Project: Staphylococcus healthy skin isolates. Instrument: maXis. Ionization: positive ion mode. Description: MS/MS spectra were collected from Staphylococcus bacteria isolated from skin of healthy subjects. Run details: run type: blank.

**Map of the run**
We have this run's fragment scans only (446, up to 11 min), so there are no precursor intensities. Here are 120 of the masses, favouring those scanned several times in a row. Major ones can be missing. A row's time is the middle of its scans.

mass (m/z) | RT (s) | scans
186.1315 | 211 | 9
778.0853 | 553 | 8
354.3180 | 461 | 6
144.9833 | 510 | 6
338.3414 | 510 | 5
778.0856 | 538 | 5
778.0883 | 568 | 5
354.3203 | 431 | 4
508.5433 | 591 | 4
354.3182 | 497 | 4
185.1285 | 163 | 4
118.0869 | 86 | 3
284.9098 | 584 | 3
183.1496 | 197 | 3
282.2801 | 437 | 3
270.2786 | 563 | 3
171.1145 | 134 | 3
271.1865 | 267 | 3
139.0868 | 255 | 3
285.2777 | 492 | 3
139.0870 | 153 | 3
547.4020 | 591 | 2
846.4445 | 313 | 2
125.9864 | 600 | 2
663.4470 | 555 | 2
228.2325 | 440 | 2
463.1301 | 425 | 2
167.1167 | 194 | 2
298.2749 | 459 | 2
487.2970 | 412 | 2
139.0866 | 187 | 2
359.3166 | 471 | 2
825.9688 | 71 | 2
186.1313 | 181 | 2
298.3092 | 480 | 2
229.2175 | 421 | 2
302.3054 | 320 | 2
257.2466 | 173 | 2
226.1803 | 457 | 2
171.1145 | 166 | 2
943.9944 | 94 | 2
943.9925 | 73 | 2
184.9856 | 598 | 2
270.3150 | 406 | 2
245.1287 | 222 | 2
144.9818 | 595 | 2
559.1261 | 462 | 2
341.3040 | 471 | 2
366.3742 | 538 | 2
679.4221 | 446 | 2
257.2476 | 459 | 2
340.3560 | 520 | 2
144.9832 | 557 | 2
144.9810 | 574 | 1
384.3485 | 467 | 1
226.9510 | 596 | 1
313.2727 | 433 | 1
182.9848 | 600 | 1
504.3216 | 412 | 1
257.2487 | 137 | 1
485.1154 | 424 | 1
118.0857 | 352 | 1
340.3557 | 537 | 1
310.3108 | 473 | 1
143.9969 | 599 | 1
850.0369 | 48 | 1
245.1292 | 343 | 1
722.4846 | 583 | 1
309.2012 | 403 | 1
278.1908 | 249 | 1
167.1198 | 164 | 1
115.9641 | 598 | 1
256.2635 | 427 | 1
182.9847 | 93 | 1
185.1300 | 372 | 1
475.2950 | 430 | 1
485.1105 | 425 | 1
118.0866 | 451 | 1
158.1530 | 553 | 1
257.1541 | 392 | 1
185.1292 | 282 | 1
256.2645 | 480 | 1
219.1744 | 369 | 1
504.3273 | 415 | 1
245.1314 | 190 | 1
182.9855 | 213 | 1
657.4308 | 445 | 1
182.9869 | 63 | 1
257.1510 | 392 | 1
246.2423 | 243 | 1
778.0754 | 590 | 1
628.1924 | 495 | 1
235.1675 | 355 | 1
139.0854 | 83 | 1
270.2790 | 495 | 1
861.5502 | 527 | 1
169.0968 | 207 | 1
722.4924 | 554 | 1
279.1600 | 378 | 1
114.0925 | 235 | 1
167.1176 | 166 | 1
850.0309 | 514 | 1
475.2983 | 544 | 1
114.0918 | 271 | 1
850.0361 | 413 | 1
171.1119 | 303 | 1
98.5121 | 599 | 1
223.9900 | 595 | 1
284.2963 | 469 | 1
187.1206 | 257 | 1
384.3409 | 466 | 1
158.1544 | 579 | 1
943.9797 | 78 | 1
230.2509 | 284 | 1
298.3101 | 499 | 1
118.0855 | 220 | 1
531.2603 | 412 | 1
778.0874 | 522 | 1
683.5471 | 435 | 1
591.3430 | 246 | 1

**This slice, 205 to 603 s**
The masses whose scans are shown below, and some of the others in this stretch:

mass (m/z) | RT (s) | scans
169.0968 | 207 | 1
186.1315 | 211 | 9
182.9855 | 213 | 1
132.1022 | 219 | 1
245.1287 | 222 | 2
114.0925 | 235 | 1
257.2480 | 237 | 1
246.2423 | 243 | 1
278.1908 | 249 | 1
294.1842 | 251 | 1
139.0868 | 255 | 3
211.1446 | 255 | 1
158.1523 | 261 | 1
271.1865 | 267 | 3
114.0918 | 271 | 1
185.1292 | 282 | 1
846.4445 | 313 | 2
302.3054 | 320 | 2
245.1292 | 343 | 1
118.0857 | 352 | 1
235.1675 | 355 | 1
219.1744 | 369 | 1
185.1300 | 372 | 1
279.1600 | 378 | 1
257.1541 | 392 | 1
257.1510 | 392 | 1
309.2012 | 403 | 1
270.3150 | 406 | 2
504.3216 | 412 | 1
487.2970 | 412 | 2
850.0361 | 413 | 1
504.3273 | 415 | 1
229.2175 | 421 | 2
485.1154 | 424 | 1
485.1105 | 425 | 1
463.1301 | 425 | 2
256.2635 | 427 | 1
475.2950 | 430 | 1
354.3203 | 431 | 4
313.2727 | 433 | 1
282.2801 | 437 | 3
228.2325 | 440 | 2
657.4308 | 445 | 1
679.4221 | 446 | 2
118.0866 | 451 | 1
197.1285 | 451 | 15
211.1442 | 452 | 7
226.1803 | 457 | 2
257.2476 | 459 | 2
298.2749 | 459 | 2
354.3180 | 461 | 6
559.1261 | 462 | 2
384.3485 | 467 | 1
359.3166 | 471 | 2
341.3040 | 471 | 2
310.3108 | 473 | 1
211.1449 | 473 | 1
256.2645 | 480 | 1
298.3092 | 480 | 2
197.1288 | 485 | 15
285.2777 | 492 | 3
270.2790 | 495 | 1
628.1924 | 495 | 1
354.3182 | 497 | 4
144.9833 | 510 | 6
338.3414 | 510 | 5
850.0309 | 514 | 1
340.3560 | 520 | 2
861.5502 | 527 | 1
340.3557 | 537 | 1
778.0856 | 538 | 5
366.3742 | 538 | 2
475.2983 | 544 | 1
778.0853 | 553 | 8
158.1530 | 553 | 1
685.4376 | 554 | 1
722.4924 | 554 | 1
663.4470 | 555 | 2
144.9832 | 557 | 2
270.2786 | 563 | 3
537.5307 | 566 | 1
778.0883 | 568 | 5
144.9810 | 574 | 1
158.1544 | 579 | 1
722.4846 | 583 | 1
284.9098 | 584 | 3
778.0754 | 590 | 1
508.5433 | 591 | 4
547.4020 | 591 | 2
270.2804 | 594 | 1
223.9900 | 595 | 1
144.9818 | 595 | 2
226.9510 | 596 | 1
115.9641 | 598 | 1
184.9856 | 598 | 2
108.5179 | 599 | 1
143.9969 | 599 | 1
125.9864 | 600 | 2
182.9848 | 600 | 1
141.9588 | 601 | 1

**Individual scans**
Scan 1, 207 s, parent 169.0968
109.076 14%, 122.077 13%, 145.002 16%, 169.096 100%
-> Ion formula probably C8H13N2O2+.

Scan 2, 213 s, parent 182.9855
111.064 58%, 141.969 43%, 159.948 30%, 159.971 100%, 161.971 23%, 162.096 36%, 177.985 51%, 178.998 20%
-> Likely inorganic or metal-containing ion. This scan alone may not settle the call. (p = 0.77)

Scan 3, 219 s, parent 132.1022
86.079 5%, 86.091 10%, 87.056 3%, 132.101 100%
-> Ion formula probably C6H14NO2+.

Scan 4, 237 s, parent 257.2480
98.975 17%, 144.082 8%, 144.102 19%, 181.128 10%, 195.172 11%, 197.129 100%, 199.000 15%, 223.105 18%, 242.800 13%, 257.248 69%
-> Ion formula probably C16H33O2+. This scan alone may not settle the call. Much of the strong signal is not assigned to this ion.

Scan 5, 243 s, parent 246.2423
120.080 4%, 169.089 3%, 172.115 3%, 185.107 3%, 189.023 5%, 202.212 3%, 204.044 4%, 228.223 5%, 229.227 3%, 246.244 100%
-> Ion formula probably C14H32NO2+. This scan alone may not settle the call.

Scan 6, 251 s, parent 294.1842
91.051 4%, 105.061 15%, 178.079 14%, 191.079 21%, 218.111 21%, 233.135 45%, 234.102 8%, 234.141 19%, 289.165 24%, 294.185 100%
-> Ion formula probably C20H24NO+. (p = 0.75).
Annotated peaks: 233.135 C18H17+; 294.185 precursor

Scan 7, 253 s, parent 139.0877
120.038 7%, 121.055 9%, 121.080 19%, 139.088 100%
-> Ion formula probably C7H11N2O+. This scan alone may not settle the call.

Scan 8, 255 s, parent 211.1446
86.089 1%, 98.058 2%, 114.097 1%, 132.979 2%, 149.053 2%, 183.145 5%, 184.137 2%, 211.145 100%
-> Composition C11H19N2O2+; not identified further. This scan alone may not settle the call.

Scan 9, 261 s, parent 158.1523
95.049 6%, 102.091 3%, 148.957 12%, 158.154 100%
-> Ion formula probably C9H20NO+. This scan alone may not settle the call.

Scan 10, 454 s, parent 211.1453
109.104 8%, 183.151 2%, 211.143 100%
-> Ion formula probably C11H19N2O2+. This scan alone may not settle the call.

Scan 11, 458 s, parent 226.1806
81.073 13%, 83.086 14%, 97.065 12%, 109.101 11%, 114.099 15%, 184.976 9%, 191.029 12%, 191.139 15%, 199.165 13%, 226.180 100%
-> Composition C13H24NO2+; not identified further. This scan alone may not settle the call.

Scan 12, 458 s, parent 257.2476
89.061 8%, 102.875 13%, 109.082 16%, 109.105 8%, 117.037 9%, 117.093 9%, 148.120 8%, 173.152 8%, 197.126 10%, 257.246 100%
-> Ion formula probably C16H33O2+.

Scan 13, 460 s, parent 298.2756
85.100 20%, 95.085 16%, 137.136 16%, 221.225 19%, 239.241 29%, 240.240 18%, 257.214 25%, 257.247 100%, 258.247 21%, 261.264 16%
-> Ion formula probably C18H36NO2+.

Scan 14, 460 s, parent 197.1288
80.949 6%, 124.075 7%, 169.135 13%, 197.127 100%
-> C10H17N2O2+; most likely C10H16N2O2 as [M+H]+. No structure assigned. This scan alone may not settle the call. (p = 0.78).
Annotated peaks: 124.075 C7H10NO+; 169.135 C9H17N2O+; 197.127 precursor

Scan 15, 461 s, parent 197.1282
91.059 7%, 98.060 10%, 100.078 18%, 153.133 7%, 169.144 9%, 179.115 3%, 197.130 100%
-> Ion formula probably C10H17N2O2+.

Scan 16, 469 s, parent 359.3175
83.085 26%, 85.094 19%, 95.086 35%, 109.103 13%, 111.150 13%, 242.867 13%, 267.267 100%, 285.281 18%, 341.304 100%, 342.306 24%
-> Tentatively the lipid MG 18:0 (C21H42O4, [M+H]+). This scan alone may not settle the call. (p = 0.60).
Annotated peaks: 83.085 C6H11+; 95.086 C7H11+; 267.267 C18H35O+; 285.281 C18H37O2+; 341.304 C21H41O3+

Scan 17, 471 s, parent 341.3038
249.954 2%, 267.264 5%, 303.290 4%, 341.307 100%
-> Elutes with scan 16, and together they fit one molecule, C21H42O4, as [M+H]+ there and [M+H-H2O]+ here. So this ion is probably C21H41O3+.

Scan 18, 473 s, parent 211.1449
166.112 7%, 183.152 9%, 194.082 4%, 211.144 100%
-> Composition C11H19N2O2+; not identified further. This scan alone may not settle the call.

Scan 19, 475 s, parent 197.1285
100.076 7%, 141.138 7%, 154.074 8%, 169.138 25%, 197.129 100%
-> C10H17N2O2+; most likely C10H16N2O2 as [M+H]+. No structure assigned.

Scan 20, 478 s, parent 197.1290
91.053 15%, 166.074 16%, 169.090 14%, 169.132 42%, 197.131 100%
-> Ion formula probably C10H17N2O2+. (p = 0.52).
Annotated peaks: 91.053 C7H7+; 169.132 C9H17N2O+

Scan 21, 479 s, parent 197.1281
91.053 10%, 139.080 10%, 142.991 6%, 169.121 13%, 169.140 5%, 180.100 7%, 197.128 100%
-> Ion formula probably C10H17N2O2+.

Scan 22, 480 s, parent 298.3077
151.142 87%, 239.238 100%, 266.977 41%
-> Ion formula probably C19H40NO+.

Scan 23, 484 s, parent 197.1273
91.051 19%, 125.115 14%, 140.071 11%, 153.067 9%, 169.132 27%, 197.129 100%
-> C10H17N2O2+; most likely C10H16N2O2 as [M+H]+. No structure assigned. This scan alone may not settle the call. (p = 0.77).
Annotated peaks: 91.051 C2H7N2O2+; 140.071 C7H10NO2+; 153.067 C7H9N2O2+; 169.132 C9H17N2O+; 197.129 precursor

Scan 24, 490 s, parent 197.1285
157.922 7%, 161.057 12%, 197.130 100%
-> Ion formula probably C10H17N2O2+. This scan alone may not settle the call.

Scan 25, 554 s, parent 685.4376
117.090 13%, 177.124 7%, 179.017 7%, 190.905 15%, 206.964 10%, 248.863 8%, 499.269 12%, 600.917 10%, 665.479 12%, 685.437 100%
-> Composition C42H63NaO4P+; not identified further. Another ion of the same compound would help confirm this.

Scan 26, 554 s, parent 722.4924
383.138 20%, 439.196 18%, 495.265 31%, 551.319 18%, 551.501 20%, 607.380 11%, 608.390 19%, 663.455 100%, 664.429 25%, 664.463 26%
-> Candidate ion formulas, none certain: C37H73NO10P+ 0.17. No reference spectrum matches.

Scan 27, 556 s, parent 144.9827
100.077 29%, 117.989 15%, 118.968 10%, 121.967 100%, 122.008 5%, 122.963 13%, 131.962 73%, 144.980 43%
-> Ion formula probably C5H2N2NaS+. This scan alone may not settle the call. Much of the strong signal is not assigned to this ion.

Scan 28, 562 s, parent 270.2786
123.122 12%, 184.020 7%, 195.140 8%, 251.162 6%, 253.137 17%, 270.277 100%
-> Ion formula probably C17H36NO+. This scan alone may not settle the call.

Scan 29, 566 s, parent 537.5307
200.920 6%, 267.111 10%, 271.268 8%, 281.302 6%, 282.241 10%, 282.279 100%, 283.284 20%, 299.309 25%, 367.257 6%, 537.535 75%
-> Ion formula probably C34H69N2O2+. (p = 0.58).
Annotated peaks: 282.241 C17H32NO2+; 282.279 C18H36NO+; 299.309 C18H39N2O+; 537.535 precursor
Candidates for C34H68N2O2 [M+H]+, with the chance of each: N-[2-(hexadecanoylamino)ethyl]hexadecanamide, CCCCCCCCCCCCCCCC(=O)NCCNC(=O)CCCCCCCCCCCCCCC, p=0.38; 2-hexyl-N-[2-(2-hexyldecanoylamino)ethyl]decanamide, CCCCCCCCC(CCCCCC)C(=O)NCCNC(=O)C(CCCCCC)CCCCCCCC, p=0.04; not listed, p=0.58

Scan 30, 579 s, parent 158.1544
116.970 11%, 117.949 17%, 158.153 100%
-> Ion formula probably C9H20NO+. This scan alone may not settle the call.

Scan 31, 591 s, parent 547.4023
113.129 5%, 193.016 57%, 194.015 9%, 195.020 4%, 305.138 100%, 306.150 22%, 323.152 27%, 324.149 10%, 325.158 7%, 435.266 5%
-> C33H55O6+; most likely C33H54O6 as [M+H]+. No structure assigned. (p = 0.85). Class: Benzene and substituted derivatives. This scan alone may not settle the call.
Annotated peaks: 305.138 C17H21O5+; 323.152 C17H23O6+
Candidates for C33H54O6 [M+H]+, with the chance of each: trioctyl benzene-1,2,4-tricarboxylate, CCCCCCCCOC(=O)c1ccc(C(=O)OCCCCCCCC)c(C(=O)OCCCCCCCC)c1, p=0.29; Tris(2-ethylhexyl)trimellitate, CCCCC(CC)COC(=O)c1ccc(C(=O)OCC(CC)CCCC)c(C(=O)OCC(CC)CCCC)c1, p=0.14; CCCCCC(C)COC(=O)c1ccc(C(=O)OCCC(C)CCCC)c(C(=O)OCCCCC(C)CC)c1, p=0.03; not listed, p=0.54

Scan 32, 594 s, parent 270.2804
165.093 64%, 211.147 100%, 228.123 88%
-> Ion formula probably C17H36NO+. This scan alone may not settle the call.

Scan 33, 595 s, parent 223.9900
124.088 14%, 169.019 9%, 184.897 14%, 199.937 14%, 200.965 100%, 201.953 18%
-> Likely inorganic or metal-containing ion. This scan alone may not settle the call. (p = 0.77)

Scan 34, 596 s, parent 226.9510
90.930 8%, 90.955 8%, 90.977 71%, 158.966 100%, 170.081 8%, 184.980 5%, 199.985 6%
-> Likely salt cluster ion. (p = 0.80)

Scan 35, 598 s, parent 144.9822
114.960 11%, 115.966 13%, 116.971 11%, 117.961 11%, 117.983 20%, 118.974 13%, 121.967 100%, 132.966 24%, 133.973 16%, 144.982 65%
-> Ion formula probably C5H2N2NaS+. Much of the strong signal is not assigned to this ion.

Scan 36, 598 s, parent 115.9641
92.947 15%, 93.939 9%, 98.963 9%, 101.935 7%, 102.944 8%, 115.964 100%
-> Likely inorganic or metal-containing ion. This scan alone may not settle the call. (p = 0.76)

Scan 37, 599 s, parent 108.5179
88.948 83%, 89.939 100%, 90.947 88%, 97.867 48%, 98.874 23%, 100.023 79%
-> Likely inorganic or metal-containing ion. This scan alone may not settle the call. (p = 0.78)

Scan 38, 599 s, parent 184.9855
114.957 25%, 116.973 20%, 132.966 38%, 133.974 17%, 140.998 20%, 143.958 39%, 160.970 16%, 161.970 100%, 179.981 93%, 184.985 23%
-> Likely inorganic or metal-containing ion. (p = 0.80)

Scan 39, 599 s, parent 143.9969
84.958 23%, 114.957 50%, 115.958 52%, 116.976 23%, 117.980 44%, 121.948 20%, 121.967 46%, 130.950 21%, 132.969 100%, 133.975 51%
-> Likely inorganic or metal-containing ion. This scan alone may not settle the call. (p = 0.65)

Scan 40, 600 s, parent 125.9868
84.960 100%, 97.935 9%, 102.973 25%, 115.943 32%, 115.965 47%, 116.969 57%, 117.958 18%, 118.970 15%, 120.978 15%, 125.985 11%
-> Likely inorganic or metal-containing ion. (p = 0.80)

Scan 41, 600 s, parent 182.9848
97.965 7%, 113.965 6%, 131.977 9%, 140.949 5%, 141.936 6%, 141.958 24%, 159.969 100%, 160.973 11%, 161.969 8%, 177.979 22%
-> Likely inorganic or metal-containing ion. (p = 0.80)

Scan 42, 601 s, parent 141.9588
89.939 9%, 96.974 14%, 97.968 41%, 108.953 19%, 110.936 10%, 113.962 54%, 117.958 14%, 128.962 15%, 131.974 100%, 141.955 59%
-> Likely inorganic or metal-containing ion. This scan alone may not settle the call. (p = 0.78)

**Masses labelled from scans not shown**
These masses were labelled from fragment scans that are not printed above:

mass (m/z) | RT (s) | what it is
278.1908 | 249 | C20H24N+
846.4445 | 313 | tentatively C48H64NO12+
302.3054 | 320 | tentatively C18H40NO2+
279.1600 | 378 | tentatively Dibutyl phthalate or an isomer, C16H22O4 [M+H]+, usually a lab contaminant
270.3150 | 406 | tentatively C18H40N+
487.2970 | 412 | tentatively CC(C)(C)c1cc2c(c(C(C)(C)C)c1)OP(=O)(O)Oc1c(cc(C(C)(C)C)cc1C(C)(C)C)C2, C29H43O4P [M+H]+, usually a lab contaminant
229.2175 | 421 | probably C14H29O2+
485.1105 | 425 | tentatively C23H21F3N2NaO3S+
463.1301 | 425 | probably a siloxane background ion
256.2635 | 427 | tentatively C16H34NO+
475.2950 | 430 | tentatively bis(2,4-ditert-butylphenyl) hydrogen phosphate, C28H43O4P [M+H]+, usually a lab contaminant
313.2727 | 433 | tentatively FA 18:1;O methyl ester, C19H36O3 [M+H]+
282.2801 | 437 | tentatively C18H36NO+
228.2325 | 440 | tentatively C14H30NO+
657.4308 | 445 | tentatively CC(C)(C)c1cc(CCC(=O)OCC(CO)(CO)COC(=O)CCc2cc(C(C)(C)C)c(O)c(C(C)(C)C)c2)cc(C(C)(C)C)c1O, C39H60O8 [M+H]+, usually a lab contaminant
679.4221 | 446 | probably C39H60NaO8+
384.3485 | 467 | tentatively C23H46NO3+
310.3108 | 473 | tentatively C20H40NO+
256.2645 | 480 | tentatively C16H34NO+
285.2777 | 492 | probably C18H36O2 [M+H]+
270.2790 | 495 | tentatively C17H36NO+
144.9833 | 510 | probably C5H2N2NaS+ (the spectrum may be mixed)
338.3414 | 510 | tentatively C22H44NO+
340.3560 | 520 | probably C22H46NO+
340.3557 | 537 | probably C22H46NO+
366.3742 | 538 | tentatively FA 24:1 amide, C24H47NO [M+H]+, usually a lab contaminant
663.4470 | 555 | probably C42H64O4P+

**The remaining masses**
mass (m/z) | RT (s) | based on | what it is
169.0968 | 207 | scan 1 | tentatively C8H13N2O2+
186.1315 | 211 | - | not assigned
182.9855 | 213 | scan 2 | probably an inorganic or metal-containing ion
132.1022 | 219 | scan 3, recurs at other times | tentatively C6H14NO2+ (perhaps background, or a peak's tail)
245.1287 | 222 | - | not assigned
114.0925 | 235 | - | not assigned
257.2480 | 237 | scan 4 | tentatively C16H33O2+ (the spectrum may be mixed)
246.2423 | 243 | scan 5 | tentatively C14H32NO2+
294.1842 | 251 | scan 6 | tentatively C20H24NO+
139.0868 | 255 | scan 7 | tentatively C7H11N2O+
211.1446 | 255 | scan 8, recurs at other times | probably C11H19N2O2+ (perhaps background, or a peak's tail)
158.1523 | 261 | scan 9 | tentatively C9H20NO+
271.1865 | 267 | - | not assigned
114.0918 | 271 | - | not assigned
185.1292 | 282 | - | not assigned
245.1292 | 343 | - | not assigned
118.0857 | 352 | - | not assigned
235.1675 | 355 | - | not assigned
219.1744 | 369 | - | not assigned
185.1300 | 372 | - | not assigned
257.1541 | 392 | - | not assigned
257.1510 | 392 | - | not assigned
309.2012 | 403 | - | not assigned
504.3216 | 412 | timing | probably [M+NH4]+ of the molecule that gives 487.2970 (C29H43O4P), usually a lab contaminant
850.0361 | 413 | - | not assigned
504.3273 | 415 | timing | probably [M+NH4]+ of the molecule that gives 487.2970 (C29H43O4P), usually a lab contaminant
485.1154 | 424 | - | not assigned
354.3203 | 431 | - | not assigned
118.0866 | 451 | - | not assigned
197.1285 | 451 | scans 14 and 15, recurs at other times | probably C10H16N2O2 [M+H]+ (perhaps background, or a peak's tail)
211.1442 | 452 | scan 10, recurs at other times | tentatively C11H19N2O2+ (perhaps background, or a peak's tail)
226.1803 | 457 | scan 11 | probably C13H24NO2+
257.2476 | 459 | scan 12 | tentatively C16H33O2+
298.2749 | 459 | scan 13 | tentatively C18H36NO2+
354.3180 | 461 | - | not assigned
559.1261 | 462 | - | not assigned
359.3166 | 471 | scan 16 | tentatively MG 18:0, C21H42O4 [M+H]+
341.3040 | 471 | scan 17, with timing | probably [M+H-H2O]+ of the molecule that gives 359.3166 (tentatively MG 18:0)
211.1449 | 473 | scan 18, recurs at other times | probably C11H19N2O2+ (perhaps background, or a peak's tail)
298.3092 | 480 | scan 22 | tentatively C19H40NO+
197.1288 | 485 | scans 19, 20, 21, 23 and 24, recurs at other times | probably C10H16N2O2 [M+H]+ (perhaps background, or a peak's tail)
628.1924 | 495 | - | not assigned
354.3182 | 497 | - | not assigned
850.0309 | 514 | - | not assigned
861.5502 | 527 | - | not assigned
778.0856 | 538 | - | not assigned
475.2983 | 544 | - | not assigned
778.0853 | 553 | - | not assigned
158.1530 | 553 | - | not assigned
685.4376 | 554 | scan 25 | probably C42H63NaO4P+
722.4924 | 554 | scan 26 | not assigned
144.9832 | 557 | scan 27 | tentatively C5H2N2NaS+ (the spectrum may be mixed)
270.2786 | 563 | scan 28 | tentatively C17H36NO+
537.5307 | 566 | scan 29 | tentatively C34H69N2O2+
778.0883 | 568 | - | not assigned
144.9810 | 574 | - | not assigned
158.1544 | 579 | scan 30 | tentatively C9H20NO+
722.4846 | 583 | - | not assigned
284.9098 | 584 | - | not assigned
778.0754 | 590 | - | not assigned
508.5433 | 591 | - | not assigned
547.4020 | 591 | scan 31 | probably C33H54O6 [M+H]+
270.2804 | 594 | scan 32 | tentatively C17H36NO+
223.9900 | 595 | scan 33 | probably an inorganic or metal-containing ion
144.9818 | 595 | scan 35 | tentatively C5H2N2NaS+ (the spectrum may be mixed)
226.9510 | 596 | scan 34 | probably a salt cluster ion
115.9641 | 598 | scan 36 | probably an inorganic or metal-containing ion
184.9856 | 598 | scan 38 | probably an inorganic or metal-containing ion
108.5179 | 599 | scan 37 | probably an inorganic or metal-containing ion
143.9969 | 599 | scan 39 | probably an inorganic or metal-containing ion
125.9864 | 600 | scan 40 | probably an inorganic or metal-containing ion
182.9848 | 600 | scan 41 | probably an inorganic or metal-containing ion
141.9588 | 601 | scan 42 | probably an inorganic or metal-containing ion

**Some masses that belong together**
- At 412 s, 3 masses probably come from one molecule, tentatively CC(C)(C)c1cc2c(c(C(C)(C)C)c1)OP(=O)(O)Oc1c(cc(C(C)(C)C)cc1C(C)(C)C)C2 (C29H43O4P), usually a lab contaminant: 487.2970 [M+H]+, 504.3216 [M+NH4]+ and 504.3273 [M+NH4]+.
- At 471 s, 2 masses probably come from one molecule, tentatively MG 18:0 (C21H42O4): 359.3166 [M+H]+ and 341.3040 [M+H-H2O]+.